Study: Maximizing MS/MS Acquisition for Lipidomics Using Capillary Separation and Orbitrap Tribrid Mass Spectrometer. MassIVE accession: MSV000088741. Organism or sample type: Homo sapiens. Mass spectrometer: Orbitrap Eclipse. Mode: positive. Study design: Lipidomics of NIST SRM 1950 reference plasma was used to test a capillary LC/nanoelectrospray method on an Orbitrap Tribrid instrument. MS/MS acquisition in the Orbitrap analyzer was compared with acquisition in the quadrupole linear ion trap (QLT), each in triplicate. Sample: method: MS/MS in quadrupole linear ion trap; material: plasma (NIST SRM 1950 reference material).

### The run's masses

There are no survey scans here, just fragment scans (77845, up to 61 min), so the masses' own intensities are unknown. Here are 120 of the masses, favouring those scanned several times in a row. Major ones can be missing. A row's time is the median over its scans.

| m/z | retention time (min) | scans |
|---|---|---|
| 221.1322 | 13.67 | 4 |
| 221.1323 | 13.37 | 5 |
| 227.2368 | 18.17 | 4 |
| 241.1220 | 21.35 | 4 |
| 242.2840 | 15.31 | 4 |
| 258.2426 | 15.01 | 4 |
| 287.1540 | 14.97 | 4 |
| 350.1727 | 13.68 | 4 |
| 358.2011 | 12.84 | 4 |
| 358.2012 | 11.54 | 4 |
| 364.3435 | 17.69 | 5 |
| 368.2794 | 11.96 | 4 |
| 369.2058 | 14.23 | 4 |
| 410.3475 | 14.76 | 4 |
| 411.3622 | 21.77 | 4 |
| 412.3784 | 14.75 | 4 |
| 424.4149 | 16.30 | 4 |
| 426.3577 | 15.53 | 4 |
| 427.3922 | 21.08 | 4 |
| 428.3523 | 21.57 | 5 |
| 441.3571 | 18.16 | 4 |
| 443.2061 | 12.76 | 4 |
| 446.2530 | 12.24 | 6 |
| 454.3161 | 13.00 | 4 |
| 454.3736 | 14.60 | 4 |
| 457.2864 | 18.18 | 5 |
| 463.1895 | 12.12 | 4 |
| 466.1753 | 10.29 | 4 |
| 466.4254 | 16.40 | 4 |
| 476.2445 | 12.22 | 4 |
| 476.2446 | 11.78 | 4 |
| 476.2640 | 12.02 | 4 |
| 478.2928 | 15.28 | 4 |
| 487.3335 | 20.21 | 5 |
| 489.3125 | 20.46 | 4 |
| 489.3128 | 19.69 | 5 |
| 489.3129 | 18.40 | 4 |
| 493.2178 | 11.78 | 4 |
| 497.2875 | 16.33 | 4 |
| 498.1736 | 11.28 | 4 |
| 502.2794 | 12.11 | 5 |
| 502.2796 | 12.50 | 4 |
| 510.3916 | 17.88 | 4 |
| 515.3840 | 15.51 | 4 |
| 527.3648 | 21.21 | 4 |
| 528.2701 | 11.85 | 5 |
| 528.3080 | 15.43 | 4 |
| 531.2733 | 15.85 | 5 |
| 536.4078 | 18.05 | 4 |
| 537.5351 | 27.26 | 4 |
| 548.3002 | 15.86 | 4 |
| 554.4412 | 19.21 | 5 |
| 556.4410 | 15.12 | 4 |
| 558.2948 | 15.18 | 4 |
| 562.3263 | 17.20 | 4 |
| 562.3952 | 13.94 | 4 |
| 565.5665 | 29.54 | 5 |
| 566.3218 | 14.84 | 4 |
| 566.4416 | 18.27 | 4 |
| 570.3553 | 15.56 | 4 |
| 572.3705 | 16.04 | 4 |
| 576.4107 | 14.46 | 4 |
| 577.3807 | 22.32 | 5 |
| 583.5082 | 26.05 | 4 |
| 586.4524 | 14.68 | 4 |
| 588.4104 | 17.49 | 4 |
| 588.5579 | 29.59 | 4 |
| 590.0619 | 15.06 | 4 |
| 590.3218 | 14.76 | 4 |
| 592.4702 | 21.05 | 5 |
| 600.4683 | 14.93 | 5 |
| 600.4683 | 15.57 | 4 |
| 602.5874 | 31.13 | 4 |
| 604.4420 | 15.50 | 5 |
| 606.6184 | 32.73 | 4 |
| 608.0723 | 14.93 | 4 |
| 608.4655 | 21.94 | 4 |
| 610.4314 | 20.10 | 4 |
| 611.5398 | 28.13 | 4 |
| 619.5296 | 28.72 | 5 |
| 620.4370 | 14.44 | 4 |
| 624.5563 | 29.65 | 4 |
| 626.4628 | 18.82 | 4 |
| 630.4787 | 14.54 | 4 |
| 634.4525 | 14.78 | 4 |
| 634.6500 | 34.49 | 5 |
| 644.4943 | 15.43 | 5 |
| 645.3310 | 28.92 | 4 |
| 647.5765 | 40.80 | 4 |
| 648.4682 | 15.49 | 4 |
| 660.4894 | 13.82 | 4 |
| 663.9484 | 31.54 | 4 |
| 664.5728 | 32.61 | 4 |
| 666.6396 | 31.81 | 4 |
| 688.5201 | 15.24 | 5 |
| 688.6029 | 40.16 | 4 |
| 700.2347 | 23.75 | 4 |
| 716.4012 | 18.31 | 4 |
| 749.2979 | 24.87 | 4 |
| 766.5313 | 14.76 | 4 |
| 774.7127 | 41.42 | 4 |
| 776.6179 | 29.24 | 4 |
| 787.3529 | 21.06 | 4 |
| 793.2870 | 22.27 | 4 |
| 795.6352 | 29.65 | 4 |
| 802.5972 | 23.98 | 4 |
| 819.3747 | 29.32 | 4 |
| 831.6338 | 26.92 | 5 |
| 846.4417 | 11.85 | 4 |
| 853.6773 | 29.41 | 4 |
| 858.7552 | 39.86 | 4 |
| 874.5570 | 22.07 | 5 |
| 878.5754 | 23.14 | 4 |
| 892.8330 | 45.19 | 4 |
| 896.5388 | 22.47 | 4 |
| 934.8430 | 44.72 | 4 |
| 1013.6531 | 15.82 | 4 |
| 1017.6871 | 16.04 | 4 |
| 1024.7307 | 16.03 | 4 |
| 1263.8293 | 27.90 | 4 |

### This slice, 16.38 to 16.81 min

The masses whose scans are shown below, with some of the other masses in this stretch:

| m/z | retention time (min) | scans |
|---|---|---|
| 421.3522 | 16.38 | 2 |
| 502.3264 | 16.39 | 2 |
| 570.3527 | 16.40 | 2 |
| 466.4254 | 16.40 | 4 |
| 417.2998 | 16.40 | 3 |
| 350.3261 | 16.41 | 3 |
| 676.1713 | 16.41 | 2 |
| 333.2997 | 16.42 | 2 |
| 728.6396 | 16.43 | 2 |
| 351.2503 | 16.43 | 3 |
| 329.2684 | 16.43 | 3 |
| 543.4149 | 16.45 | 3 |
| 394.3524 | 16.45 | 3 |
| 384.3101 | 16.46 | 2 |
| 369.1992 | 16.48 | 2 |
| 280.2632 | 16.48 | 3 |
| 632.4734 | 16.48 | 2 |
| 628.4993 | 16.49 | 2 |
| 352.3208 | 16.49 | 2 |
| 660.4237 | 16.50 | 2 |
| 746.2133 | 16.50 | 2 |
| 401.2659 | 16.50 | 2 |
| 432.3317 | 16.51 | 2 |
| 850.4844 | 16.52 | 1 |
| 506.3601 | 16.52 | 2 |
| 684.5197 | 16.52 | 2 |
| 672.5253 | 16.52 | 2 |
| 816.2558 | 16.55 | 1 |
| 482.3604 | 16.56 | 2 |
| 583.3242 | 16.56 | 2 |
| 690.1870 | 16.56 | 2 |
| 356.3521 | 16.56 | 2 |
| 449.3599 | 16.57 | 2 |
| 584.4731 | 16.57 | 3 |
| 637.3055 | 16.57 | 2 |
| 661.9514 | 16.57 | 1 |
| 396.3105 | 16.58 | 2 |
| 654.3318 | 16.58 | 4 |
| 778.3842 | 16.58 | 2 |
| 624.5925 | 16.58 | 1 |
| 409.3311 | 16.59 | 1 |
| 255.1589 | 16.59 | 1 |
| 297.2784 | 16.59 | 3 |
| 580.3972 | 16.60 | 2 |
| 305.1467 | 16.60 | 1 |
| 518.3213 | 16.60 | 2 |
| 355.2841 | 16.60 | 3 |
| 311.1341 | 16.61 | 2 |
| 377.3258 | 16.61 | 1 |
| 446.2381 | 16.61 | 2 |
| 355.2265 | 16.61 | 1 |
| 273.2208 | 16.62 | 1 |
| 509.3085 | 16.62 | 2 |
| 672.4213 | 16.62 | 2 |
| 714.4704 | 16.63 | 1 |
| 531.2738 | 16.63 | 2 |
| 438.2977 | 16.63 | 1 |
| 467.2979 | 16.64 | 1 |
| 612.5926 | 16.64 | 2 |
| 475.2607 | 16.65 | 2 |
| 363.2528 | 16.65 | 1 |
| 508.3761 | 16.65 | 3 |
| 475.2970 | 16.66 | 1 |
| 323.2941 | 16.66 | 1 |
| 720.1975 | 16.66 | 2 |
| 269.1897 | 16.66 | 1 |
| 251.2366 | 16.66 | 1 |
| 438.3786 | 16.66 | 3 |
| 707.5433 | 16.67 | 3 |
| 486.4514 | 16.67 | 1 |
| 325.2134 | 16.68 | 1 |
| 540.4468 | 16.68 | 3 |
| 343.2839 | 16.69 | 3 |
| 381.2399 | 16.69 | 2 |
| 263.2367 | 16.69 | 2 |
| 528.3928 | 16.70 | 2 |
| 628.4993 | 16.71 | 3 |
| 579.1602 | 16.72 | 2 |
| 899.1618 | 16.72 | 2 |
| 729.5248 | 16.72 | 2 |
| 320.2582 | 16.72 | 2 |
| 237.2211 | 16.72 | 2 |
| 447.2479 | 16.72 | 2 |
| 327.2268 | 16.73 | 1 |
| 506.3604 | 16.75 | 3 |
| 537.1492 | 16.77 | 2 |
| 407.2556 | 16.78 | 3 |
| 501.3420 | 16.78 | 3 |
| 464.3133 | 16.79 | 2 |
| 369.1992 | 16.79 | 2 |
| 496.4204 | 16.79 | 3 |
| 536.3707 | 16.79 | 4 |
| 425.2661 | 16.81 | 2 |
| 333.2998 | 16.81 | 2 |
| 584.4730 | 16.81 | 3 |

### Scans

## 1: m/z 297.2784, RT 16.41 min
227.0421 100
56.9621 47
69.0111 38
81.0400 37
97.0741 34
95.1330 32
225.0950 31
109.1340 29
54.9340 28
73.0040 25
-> Ion formula probably C19H37O2+. This scan alone may not settle the call. Some main peaks are unassigned, so the spectrum may be mixed.

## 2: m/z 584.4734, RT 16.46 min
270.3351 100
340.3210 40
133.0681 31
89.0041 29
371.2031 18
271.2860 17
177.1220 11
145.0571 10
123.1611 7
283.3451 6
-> Composition C30H66NO9+; not identified further. This scan alone may not settle the call. Some main peaks are unassigned, so the spectrum may be mixed.

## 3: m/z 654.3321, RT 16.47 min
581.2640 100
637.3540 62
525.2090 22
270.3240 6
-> Ion formula probably C33H54NO8P2+. This scan alone may not settle the call. Estimated probability 0.85.
Peaks:
- 581.2640 C29H45NO7P2+•

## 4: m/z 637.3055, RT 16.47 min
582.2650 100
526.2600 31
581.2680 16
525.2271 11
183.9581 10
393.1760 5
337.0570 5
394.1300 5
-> [M+Na]+ of C37H43FN2O5; best candidate, uncertain: CC(C)c1c(C(=O)Nc2ccccc2)c(-c2ccccc2)c(-c2ccc(F)cc2)n1CCC(O)CC(O)CC(=O)OC(C)(C)C. This scan alone may not settle the call. Estimated probability 0.66.
Peaks:
- 582.2650 C36H37FNO5+
- 581.2680 C37H38FO5+
- 337.0570 C19H10N2NaO3+
Possible structures for C37H43FN2O5 [M+Na]+ (probability):
- CC(C)c1c(C(=O)Nc2ccccc2)c(-c2ccccc2)c(-c2ccc(F)cc2)n1CCC(O)CC(O)CC(=O)OC(C)(C)C, p=0.66
- not listed, p=0.34

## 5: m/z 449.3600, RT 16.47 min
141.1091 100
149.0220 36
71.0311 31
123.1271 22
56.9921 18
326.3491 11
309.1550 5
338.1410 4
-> Ion formula probably C26H50NaO4+. This ion alone may not settle the call. Some main peaks are unassigned, so the spectrum may be mixed.

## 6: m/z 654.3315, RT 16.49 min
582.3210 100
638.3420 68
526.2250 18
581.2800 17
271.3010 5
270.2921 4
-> Tentatively CC(C)(C)c1ccc(OP2(=O)OCC3(CO2)COP(=O)(Oc2ccc(C(C)(C)C)cc2C(C)(C)C)OC3)c(C(C)(C)C)c1 or a related isomer (C33H50O8P2, [M+NH4]+). This scan alone may not settle the call. Estimated probability 0.51.
Peaks:
- 582.3210 C31H52O6P2+•
- 581.2800 C33H45NO4P2+•
Possible structures for C33H50O8P2 [M+NH4]+ (probability):
- CC(C)(C)c1ccc(OP2(=O)OCC3(CO2)COP(=O)(Oc2ccc(C(C)(C)C)cc2C(C)(C)C)OC3)c(C(C)(C)C)c1, p=0.36
- CC(C)(C)c1cccc(C(C)(C)C)c1OP1(=O)OCC2(CO1)COP(=O)(Oc1c(C(C)(C)C)cccc1C(C)(C)C)OC2 (in silico), p=0.05
- not listed, p=0.59

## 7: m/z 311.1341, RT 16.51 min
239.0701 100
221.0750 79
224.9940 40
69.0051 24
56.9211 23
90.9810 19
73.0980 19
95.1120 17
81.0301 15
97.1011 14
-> No confident formula. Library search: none.

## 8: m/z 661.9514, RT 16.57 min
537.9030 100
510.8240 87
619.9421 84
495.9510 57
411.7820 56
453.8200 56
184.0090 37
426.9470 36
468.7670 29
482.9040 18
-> Likely inorganic or metal-containing ion. Estimated probability 0.65.

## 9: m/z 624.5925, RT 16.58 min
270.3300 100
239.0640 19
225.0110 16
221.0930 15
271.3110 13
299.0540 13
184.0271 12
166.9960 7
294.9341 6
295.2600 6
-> Ion formula probably C39H78NO4+. Some main peaks are unassigned, so the spectrum may be mixed.

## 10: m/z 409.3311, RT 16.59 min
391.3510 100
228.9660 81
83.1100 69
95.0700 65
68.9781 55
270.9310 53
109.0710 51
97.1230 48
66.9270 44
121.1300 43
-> No confident formula. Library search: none.

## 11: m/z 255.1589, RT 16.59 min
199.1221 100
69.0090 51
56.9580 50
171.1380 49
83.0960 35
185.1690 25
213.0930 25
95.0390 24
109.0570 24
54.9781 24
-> No confident formula. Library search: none.

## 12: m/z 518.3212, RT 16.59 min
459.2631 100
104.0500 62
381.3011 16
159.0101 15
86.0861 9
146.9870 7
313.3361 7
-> Composition C24H50NNaO7P+; not identified further. This scan alone may not settle the call. Some main peaks are unassigned, so the spectrum may be mixed.

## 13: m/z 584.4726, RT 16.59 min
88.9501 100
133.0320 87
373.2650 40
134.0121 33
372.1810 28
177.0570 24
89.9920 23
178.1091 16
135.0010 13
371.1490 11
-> Composition C30H66NO9+; not identified further. This scan alone may not settle the call. Some main peaks are unassigned, so the spectrum may be mixed.

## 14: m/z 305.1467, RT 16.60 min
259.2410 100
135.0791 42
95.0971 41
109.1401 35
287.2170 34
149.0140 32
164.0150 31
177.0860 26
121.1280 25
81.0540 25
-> No confident formula. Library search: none.

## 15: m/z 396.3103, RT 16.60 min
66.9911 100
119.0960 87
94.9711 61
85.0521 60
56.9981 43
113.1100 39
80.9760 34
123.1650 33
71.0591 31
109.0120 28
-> Ion formula probably C23H42NO4+. This scan alone may not settle the call. Some main peaks are unassigned, so the spectrum may be mixed.

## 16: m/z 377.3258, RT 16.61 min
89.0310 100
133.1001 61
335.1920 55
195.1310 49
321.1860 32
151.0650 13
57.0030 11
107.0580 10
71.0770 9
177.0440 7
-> Ion formula probably C21H45O5+. This scan alone may not settle the call.

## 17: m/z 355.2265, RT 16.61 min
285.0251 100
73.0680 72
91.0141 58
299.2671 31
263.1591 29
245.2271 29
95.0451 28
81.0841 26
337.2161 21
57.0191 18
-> Ion formula probably C23H31O3+. Some main peaks are unassigned, so the spectrum may be mixed.

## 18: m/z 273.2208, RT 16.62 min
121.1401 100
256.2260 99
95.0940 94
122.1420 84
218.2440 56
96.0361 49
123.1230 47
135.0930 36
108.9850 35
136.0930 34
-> No confident formula. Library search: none.

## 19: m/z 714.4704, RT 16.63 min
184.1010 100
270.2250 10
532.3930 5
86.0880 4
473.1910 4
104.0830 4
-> Ion formula probably C38H69NO9P+. This scan alone may not settle the call. Estimated probability 0.73.
Peaks:
- 473.1910 C22H34O9P+

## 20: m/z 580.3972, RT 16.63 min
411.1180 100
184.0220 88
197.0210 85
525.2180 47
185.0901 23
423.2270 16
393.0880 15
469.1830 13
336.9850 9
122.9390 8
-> Composition C29H59NO8P+; not identified further. This scan alone may not settle the call. Some main peaks are unassigned, so the spectrum may be mixed.

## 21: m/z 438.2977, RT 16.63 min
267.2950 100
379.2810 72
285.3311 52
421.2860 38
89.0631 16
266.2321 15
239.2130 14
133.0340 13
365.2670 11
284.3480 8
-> Composition C21H45NO6P+; not identified further. This scan alone may not settle the call. Some main peaks are unassigned, so the spectrum may be mixed.

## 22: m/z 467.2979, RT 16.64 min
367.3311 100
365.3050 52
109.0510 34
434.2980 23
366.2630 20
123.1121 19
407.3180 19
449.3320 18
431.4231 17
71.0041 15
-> No confident formula. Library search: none.

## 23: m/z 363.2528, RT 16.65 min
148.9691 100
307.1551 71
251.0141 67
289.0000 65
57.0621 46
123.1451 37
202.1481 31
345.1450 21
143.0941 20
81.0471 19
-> No confident formula. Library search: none.

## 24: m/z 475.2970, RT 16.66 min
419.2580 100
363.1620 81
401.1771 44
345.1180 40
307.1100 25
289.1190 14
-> Ion formula probably C28H44O4P+. This scan alone may not settle the call. Some main peaks are unassigned, so the spectrum may be mixed.

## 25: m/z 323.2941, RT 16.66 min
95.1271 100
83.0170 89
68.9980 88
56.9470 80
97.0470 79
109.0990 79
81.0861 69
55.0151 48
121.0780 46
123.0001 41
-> No confident formula. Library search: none.

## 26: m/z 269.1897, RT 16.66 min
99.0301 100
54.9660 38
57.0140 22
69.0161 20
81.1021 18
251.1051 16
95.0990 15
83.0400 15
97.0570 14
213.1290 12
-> No confident formula. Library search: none.

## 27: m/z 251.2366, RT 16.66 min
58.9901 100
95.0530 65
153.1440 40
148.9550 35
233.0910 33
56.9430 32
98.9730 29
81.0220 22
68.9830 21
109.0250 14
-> No confident formula. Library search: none.

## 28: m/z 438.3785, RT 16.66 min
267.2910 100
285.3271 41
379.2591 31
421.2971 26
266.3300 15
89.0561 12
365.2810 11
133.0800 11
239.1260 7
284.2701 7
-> Ion formula probably C23H52NO6+. This scan alone may not settle the call. Some main peaks are unassigned, so the spectrum may be mixed.

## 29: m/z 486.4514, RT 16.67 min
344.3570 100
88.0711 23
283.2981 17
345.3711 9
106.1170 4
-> Ion formula probably C29H60NO4+. This scan alone may not settle the call. Some main peaks are unassigned, so the spectrum may be mixed.

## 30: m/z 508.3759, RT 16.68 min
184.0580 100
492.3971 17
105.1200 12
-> Ion formula probably C26H55NO6P+. This scan alone may not settle the call. Some main peaks are unassigned, so the spectrum may be mixed.

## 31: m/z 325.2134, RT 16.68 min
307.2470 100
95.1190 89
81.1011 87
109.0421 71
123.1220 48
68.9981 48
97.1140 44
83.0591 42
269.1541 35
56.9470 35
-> Ion formula probably C20H30NaO2+. This ion alone may not settle the call. Some main peaks are unassigned, so the spectrum may be mixed.

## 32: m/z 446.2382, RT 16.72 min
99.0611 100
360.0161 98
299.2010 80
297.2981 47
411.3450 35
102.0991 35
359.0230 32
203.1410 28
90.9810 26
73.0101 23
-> Ion formula probably C21H36NO9+. Some main peaks are unassigned, so the spectrum may be mixed.

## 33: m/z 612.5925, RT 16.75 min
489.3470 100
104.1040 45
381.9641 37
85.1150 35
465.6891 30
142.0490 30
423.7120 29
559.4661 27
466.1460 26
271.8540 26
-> Ion formula probably C38H78NO4+. Some main peaks are unassigned, so the spectrum may be mixed.

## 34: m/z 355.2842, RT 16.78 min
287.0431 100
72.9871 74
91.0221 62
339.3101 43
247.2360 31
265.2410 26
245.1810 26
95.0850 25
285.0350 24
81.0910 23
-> Ion formula probably C21H39O4+. Some main peaks are unassigned, so the spectrum may be mixed.

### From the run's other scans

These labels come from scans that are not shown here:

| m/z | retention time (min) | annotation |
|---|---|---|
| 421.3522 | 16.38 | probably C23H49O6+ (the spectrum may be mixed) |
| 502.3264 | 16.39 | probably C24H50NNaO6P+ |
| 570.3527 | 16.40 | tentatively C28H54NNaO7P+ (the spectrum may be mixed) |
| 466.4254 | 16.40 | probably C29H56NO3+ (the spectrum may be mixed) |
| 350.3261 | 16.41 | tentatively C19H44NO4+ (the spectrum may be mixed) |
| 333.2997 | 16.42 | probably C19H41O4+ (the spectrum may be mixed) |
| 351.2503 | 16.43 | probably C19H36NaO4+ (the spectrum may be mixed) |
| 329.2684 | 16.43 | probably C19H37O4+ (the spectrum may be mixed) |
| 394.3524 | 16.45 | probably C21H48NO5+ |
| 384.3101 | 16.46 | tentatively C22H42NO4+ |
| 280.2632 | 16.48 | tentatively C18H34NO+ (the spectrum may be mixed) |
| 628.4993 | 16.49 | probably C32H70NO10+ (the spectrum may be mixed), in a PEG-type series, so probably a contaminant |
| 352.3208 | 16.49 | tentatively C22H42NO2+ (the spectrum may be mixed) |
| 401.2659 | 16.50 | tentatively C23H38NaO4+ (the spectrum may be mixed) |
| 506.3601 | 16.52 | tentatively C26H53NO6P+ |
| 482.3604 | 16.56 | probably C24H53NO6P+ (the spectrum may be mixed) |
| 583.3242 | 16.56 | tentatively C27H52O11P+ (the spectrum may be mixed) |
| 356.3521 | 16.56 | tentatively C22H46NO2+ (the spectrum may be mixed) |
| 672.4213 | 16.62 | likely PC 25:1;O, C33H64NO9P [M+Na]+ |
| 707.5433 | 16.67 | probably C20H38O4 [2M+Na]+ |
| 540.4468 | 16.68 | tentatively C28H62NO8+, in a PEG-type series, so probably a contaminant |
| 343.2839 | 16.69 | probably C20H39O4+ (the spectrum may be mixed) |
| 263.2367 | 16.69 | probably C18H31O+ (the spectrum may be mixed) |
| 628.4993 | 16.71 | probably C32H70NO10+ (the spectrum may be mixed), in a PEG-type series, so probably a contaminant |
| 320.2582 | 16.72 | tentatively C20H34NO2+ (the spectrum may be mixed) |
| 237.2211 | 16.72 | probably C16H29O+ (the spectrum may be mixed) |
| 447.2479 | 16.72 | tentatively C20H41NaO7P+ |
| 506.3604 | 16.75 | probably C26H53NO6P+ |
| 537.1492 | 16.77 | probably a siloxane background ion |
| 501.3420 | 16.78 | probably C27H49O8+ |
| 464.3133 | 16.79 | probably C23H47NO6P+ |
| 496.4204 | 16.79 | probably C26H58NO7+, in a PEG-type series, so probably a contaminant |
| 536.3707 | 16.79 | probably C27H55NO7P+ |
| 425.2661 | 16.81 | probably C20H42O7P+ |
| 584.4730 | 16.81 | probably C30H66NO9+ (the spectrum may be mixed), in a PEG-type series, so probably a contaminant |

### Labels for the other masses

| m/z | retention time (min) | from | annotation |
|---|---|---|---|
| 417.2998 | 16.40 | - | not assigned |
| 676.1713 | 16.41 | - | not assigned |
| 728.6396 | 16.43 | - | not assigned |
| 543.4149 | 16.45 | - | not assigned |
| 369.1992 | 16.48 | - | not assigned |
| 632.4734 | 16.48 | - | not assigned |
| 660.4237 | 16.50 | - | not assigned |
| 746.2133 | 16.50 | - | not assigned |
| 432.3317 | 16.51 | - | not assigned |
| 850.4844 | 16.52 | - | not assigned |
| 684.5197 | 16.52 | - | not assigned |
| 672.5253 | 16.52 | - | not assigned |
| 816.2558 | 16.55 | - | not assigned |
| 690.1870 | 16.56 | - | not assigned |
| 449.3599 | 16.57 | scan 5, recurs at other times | tentatively C26H50NaO4+ (the spectrum may be mixed) (perhaps background, or a peak's tail) |
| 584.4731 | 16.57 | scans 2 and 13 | probably C30H66NO9+ (the spectrum may be mixed), in a PEG-type series, so probably a contaminant |
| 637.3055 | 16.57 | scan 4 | tentatively CC(C)c1c(C(=O)Nc2ccccc2)c(-c2ccccc2)c(-c2ccc(F)cc2)n1CCC(O)CC(O)CC(=O)OC(C)(C)C, C37H43FN2O5 [M+Na]+ |
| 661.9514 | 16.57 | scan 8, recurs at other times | probably an inorganic or metal-containing ion (perhaps background, or a peak's tail) |
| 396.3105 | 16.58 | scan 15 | tentatively C23H42NO4+ (the spectrum may be mixed) |
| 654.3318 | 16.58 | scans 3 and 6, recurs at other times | tentatively CC(C)(C)c1ccc(OP2(=O)OCC3(CO2)COP(=O)(Oc2ccc(C(C)(C)C)cc2C(C)(C)C)OC3)c(C(C)(C)C)c1 or an isomer, C33H50O8P2 [M+NH4]+, usually a lab contaminant (perhaps background, or a peak's tail) |
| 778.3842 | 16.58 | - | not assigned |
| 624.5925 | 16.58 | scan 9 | tentatively C39H78NO4+ (the spectrum may be mixed) |
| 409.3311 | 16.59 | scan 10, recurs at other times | not assigned (perhaps background, or a peak's tail) |
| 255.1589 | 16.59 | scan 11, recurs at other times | not assigned (perhaps background, or a peak's tail) |
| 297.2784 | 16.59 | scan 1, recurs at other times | tentatively C19H37O2+ (the spectrum may be mixed) (perhaps background, or a peak's tail) |
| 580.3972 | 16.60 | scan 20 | probably C29H59NO8P+ (the spectrum may be mixed) |
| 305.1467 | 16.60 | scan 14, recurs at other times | not assigned (perhaps background, or a peak's tail) |
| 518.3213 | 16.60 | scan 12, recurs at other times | probably C24H50NNaO7P+ (the spectrum may be mixed) (perhaps background, or a peak's tail) |
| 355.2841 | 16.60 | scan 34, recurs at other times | tentatively C21H39O4+ (the spectrum may be mixed) (perhaps background, or a peak's tail) |
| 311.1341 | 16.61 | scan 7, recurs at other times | not assigned (perhaps background, or a peak's tail) |
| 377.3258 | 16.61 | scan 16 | tentatively C21H45O5+ |
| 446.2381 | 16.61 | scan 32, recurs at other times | tentatively C21H36NO9+ (the spectrum may be mixed) (perhaps background, or a peak's tail) |
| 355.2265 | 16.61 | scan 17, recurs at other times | tentatively C23H31O3+ (the spectrum may be mixed) (perhaps background, or a peak's tail) |
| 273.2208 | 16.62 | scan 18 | not assigned |
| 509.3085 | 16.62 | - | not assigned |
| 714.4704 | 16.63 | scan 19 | tentatively C38H69NO9P+ |
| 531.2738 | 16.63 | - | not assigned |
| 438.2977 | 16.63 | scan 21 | probably C21H45NO6P+ (the spectrum may be mixed) |
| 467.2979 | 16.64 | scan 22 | not assigned |
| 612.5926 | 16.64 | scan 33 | tentatively C38H78NO4+ (the spectrum may be mixed) |
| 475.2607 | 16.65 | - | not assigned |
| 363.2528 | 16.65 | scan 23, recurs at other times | not assigned (perhaps background, or a peak's tail) |
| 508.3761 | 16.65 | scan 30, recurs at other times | tentatively C26H55NO6P+ (the spectrum may be mixed) (perhaps background, or a peak's tail) |
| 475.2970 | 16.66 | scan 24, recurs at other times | tentatively C28H44O4P+ (the spectrum may be mixed) (perhaps background, or a peak's tail) |
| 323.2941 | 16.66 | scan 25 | not assigned |
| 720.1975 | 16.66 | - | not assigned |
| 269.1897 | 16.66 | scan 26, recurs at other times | not assigned (perhaps background, or a peak's tail) |
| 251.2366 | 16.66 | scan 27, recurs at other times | not assigned (perhaps background, or a peak's tail) |
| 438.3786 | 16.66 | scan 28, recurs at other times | tentatively C23H52NO6+ (the spectrum may be mixed) (perhaps background, or a peak's tail) |
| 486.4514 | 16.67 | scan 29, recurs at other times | tentatively C29H60NO4+ (the spectrum may be mixed) (perhaps background, or a peak's tail) |
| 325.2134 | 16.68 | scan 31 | tentatively C20H30NaO2+ (the spectrum may be mixed) |
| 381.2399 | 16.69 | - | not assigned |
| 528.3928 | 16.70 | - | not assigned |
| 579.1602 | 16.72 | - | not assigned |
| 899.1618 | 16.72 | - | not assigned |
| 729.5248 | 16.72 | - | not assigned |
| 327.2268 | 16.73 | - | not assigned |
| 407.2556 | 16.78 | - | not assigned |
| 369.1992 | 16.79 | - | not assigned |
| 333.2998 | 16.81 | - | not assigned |